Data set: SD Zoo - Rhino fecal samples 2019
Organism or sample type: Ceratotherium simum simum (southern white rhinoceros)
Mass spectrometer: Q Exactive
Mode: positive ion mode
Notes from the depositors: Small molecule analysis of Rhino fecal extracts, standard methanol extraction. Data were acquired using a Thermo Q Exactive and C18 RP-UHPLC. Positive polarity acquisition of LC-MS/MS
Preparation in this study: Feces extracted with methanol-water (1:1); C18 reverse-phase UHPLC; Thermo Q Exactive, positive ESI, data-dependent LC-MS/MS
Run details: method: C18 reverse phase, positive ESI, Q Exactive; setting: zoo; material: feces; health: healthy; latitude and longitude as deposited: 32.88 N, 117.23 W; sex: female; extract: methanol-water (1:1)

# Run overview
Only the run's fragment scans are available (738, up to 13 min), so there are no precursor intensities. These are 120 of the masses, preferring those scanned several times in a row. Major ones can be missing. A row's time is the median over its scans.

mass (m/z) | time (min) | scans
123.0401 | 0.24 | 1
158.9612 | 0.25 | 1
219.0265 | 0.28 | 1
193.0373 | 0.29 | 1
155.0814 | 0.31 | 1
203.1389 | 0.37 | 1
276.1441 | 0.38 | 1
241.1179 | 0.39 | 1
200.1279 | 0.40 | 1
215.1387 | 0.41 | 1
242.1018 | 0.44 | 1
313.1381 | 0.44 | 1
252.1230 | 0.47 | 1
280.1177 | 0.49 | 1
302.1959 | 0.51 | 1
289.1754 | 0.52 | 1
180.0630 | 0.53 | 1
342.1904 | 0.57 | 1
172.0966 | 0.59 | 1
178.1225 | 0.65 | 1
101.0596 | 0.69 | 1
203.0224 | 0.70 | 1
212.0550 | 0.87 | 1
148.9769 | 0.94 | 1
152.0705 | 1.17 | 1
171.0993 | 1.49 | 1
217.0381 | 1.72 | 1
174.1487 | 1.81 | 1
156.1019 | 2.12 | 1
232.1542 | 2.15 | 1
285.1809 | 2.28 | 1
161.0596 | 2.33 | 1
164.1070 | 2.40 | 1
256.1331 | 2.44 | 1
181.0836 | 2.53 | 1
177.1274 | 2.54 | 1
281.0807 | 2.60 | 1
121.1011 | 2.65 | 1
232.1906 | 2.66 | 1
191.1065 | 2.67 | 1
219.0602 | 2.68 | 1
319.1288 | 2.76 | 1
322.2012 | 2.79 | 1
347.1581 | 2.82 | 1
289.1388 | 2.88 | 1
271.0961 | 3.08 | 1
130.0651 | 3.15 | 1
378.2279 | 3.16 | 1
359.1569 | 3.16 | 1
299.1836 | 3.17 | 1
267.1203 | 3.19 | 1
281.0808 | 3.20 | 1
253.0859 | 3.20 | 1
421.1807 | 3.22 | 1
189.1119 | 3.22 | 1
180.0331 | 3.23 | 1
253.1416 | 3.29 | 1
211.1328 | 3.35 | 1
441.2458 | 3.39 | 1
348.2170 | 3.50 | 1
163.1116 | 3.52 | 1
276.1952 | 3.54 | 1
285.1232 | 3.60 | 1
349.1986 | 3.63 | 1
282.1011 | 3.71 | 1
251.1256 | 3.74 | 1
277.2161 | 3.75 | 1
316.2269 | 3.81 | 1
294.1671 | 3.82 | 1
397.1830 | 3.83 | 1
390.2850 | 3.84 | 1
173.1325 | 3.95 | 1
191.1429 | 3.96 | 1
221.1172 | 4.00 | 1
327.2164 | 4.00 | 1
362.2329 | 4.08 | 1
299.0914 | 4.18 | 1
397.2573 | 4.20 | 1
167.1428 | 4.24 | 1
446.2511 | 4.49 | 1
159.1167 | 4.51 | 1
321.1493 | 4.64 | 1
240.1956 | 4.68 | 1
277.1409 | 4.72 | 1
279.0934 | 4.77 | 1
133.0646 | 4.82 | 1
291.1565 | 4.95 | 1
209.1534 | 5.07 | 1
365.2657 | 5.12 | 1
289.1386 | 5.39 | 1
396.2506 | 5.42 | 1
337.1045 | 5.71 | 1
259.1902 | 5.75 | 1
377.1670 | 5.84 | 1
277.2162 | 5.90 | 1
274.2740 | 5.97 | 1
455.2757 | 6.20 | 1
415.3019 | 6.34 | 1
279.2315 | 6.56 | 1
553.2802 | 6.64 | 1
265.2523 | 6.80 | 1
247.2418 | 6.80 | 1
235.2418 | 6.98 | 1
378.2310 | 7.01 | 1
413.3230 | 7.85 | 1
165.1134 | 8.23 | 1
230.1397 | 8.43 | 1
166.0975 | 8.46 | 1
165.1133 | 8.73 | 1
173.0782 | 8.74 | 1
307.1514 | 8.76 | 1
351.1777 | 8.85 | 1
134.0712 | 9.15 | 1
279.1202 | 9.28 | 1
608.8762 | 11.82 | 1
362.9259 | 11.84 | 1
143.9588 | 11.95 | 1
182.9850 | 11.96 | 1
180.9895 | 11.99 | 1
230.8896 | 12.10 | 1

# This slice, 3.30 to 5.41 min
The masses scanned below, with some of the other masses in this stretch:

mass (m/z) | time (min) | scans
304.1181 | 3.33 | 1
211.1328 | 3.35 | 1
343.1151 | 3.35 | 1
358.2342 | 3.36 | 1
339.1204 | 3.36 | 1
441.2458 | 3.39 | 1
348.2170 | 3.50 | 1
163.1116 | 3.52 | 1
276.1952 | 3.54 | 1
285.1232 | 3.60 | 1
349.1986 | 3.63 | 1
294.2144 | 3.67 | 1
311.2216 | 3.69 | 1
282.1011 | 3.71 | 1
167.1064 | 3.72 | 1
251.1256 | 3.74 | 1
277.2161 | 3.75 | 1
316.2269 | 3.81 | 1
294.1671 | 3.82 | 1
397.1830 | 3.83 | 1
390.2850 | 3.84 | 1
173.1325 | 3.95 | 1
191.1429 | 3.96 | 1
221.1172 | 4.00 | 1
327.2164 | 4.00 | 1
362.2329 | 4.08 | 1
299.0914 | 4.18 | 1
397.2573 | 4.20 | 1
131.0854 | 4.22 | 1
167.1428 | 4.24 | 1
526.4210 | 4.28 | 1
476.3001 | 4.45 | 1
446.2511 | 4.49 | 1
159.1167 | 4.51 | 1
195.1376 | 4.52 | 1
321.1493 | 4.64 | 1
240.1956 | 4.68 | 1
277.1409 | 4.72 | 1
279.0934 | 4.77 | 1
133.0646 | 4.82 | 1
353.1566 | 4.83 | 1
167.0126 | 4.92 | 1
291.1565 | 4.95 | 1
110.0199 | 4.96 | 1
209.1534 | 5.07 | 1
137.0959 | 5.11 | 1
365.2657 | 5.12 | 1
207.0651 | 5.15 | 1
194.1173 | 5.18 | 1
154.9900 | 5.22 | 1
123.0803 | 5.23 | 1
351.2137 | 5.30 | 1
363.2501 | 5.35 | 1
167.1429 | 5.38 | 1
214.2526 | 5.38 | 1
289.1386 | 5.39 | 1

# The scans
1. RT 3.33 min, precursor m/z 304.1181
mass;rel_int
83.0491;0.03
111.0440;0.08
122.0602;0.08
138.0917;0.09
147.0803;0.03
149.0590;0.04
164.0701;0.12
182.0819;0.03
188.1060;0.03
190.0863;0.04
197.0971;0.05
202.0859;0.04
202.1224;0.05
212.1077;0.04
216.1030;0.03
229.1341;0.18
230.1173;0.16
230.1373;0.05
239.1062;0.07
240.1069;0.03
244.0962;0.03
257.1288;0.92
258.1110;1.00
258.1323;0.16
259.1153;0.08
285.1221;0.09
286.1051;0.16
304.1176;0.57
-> Losses from the precursor: C2H2O3 to 230.1173. Low-mass fragments fit 138.0917 C8H12NO+, 122.0602 C7H8NO+, 111.0440 C6H7O2+. No formula scored well. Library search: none.

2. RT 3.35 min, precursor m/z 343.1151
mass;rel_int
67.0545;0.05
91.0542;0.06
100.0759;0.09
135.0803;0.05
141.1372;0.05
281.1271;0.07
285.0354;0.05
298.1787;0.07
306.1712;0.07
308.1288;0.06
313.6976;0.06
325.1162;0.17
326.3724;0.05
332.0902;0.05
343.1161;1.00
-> Ion formula probably C17H20NaO6+. Another ion of the same compound would help confirm this.

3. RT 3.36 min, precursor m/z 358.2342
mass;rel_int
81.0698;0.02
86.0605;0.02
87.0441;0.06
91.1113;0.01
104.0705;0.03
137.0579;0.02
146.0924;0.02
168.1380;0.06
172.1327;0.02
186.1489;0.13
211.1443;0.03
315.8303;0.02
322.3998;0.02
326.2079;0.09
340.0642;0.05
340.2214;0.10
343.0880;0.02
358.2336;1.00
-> Ion formula probably C17H32N3O5+. This scan alone may not settle the call. (p = 0.76).
Assigned peaks: 358.2336 C17H32N3O5+ (precursor); 326.2079 C16H28N3O4+; 211.1443 C11H19N2O2+; 186.1489 C10H20NO2+; 172.1327 C9H18NO2+; 168.1380 C10H18NO+; 146.0924 C5H12N3O2+; 137.0579 C6H7N3O+•; 104.0705 C4H10NO2+; 87.0441 C4H7O2+; 86.0605 C4H8NO+; 81.0698 C6H9+

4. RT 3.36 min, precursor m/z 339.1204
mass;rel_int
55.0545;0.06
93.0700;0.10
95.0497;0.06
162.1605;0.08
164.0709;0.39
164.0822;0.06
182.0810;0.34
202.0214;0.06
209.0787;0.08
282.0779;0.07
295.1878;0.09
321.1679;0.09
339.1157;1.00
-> Low-mass fragments fit 93.0700 C7H9+, 55.0545 C4H7+. No formula scored well. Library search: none.

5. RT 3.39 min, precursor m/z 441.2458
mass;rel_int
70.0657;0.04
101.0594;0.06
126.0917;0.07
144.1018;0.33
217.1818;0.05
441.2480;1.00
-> Low-mass fragments fit 144.1018 C7H14NO2+, 126.0917 C7H12NO+, 101.0594 C5H9O2+. No formula scored well. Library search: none.

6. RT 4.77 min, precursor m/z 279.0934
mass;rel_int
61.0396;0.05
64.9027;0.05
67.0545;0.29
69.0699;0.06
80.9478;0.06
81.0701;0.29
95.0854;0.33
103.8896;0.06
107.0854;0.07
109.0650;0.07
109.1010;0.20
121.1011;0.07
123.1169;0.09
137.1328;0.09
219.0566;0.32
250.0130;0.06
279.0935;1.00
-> The ion is C18H16OP+.

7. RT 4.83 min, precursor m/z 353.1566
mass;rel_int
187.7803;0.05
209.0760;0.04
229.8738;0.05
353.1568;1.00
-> Ion formula probably C16H26NaO7+. This scan alone may not settle the call.

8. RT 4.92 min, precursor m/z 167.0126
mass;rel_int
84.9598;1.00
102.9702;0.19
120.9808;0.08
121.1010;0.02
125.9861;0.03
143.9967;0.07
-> Likely inorganic or metal-containing ion. (p = 0.80)

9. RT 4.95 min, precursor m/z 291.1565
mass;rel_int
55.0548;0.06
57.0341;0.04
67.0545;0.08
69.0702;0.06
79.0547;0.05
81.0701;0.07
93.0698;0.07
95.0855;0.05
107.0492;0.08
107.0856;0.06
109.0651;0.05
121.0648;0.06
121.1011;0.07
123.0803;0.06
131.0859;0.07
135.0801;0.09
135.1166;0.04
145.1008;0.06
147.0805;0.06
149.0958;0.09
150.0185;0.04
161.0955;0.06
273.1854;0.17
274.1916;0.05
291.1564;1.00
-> The ion is C15H24NaO4+. Another ion of the same compound would help confirm this. (p = 0.96).
Assigned peaks: 291.1564 C15H24NaO4+ (precursor); 161.0955 C11H13O+; 149.0958 C10H13O+; 147.0805 C10H11O+; 145.1008 C11H13+; 135.1166 C10H15+; 135.0801 C9H11O+; 131.0859 C10H11+; 123.0803 C8H11O+; 121.1011 C9H13+; 121.0648 C8H9O+; 109.0651 C7H9O+; 107.0856 C8H11+; 107.0492 C7H7O+; 95.0855 C7H11+; 93.0698 C7H9+; 81.0701 C6H9+; 79.0547 C6H7+; 69.0702 C5H9+; 67.0545 C5H7+; 57.0341 C3H5O+; 55.0548 C4H7+

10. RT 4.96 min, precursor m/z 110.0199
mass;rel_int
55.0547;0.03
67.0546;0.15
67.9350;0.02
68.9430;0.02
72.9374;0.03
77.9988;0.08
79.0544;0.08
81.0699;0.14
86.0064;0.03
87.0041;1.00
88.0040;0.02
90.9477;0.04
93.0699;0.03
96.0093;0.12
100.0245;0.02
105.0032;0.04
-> No formula scored well. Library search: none.

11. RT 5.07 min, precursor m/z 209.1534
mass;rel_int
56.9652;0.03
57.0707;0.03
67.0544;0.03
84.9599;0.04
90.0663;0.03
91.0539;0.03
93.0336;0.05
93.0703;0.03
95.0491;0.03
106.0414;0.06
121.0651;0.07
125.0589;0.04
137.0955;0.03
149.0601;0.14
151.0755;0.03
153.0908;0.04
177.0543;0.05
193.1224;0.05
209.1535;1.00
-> C13H21O2+; most likely C13H20O2 as [M+H]+. No structure assigned. This scan alone may not settle the call. (p = 0.85).
Chance of each structure for C13H20O2 [M+H]+: 14% 4-hexyl-2-methoxyphenol, CCCCCCc1ccc(O)c(OC)c1; 5% 2-methoxy-4-[(3R)-3-methylpentyl]phenol, CCC(C)CCc1ccc(O)c(OC)c1; 4% 4-heptylbenzene-1,2-diol, CCCCCCCc1ccc(O)c(O)c1; 3% 3-hexyl-5-methoxyphenol, CCCCCCc1cc(O)cc(OC)c1; 74% other
Assigned peaks: 209.1535 C13H21O2+ (precursor); 193.1224 C12H17O2+; 153.0908 C9H13O2+; 151.0755 C9H11O2+; 137.0955 C9H13O+; 125.0589 C7H9O2+; 121.0651 C8H9O+; 106.0414 C7H6O+•; 95.0491 C6H7O+; 93.0703 C7H9+; 93.0336 C6H5O+; 91.0539 C7H7+; 67.0544 C5H7+; 57.0707 C4H9+

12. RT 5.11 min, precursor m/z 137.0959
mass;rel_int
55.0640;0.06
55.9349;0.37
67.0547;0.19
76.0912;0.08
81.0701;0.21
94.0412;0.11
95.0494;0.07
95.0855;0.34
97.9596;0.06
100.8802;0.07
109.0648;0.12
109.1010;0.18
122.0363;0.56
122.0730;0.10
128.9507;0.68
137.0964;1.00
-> The ion is C9H13O+.

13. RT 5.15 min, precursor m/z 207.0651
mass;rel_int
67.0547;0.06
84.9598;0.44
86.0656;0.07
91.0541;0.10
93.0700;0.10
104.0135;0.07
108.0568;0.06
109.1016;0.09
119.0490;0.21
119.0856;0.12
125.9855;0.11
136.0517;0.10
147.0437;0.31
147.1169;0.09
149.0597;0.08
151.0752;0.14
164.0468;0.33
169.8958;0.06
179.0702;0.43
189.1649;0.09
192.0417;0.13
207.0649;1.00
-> C11H11O4+; most likely C11H10O4 as [M+H]+. No structure assigned. (p = 0.92).
Assigned peaks: 207.0649 C11H11O4+ (precursor); 192.0417 C10H8O4+•; 179.0702 C10H11O3+; 164.0468 C9H8O3+•; 151.0752 C9H11O2+; 149.0597 C9H9O2+; 147.0437 C9H7O2+; 136.0517 C8H8O2+•; 119.0856 C9H11+; 119.0490 C8H7O+; 108.0568 C7H8O+•; 93.0700 C7H9+; 91.0541 C7H7+; 67.0547 C5H7+

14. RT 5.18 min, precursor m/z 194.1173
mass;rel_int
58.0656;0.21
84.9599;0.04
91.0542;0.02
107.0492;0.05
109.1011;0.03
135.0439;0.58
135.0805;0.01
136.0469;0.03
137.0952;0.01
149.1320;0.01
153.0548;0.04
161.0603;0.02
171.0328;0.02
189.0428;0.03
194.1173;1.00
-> [M]+ of C11H16NO2; best candidate, uncertain: (4-carboxyphenyl)methyl-trimethylazanium, C[N+](C)(C)Cc1ccc(C(=O)O)cc1. (p = 0.56).
Chance of each structure for C11H16NO2 [M]+: 56% (4-carboxyphenyl)methyl-trimethylazanium, C[N+](C)(C)Cc1ccc(C(=O)O)cc1; 6% (3-carboxyphenyl)methyl-trimethylazanium, C[N+](C)(C)Cc1cccc(C(=O)O)c1; 38% other
Assigned peaks: 194.1173 C11H16NO2+ (precursor); 135.0439 C8H7O2+; 109.1011 C8H13+; 107.0492 C7H7O+; 58.0656 C3H8N+

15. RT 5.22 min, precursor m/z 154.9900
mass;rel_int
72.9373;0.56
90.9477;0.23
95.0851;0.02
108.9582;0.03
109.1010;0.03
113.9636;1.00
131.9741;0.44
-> Likely inorganic or metal-containing ion. (p = 0.80)

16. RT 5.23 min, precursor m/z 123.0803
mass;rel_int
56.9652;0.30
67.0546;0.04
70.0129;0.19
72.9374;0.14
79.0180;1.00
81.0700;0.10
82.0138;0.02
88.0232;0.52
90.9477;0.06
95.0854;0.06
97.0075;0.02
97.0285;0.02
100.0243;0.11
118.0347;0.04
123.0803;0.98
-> C8H11O+; most likely C8H10O as [M+H]+. No structure assigned.

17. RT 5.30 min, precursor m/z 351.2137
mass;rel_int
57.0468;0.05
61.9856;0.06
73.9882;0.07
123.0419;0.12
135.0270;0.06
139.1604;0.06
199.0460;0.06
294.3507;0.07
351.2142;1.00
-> Ion formula probably C18H32NaO5+. Another ion of the same compound would help confirm this.

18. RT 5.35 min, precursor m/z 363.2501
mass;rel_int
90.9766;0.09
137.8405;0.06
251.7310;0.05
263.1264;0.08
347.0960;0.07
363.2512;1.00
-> Ion formula probably C20H36NaO4+.

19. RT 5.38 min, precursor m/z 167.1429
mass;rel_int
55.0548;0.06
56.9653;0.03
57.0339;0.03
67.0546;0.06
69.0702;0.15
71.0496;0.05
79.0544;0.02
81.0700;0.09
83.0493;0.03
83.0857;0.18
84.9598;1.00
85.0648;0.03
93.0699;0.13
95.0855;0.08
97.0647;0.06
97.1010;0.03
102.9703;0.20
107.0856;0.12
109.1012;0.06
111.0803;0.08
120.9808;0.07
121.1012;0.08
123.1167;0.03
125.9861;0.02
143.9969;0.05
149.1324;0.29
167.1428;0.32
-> The ion is C11H19O+.

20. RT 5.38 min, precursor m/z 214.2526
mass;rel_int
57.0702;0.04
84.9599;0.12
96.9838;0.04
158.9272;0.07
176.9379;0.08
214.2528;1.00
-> Ion formula probably C14H32N+.

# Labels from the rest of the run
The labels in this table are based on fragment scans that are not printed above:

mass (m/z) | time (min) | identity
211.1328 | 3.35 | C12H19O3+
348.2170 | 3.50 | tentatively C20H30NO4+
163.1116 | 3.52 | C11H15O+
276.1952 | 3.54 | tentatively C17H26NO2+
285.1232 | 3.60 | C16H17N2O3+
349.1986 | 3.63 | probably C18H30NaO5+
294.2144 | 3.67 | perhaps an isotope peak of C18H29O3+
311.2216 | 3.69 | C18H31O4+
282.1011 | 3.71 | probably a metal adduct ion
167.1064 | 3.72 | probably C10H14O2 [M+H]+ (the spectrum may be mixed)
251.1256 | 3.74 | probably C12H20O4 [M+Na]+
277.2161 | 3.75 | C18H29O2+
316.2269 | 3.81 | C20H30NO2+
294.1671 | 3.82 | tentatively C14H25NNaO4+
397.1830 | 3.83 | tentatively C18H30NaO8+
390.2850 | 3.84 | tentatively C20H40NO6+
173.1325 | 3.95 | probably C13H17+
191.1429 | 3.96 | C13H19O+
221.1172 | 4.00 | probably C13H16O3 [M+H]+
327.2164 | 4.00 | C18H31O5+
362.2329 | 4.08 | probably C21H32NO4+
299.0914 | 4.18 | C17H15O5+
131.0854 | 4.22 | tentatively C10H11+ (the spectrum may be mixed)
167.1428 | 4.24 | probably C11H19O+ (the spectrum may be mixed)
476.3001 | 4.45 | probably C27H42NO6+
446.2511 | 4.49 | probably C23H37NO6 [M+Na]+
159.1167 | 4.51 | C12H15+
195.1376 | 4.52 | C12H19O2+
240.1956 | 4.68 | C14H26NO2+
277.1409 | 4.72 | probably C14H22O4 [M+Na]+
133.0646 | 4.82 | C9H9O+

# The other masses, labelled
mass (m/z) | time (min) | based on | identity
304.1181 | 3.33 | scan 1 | not assigned
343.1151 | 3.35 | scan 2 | tentatively C17H20NaO6+
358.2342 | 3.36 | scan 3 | tentatively C17H32N3O5+
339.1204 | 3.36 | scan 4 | not assigned
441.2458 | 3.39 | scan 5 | not assigned
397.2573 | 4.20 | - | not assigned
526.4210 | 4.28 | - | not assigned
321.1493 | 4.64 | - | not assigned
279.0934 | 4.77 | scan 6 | probably C18H16OP+
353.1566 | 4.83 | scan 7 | tentatively C16H26NaO7+
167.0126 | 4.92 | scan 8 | probably an inorganic or metal-containing ion
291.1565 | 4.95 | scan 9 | probably C15H24NaO4+
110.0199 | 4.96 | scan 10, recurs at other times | not assigned (perhaps background, or a peak's tail)
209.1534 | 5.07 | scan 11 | probably C13H20O2 [M+H]+
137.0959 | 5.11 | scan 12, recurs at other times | probably C9H13O+ (perhaps background, or a peak's tail)
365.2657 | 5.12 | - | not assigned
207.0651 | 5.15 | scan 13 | probably C11H10O4 [M+H]+
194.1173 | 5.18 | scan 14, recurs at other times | tentatively (4-carboxyphenyl)methyl-trimethylazanium, C11H16NO2 [M]+, usually a lab contaminant (perhaps background, or a peak's tail)
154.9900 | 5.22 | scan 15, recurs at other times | probably an inorganic or metal-containing ion (perhaps background, or a peak's tail)
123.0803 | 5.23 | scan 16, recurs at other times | probably C8H10O [M+H]+ (perhaps background, or a peak's tail)
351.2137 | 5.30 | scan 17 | tentatively C18H32NaO5+
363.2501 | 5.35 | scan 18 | tentatively C20H36NaO4+
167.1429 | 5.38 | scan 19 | probably C11H19O+
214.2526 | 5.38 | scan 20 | tentatively C14H32N+
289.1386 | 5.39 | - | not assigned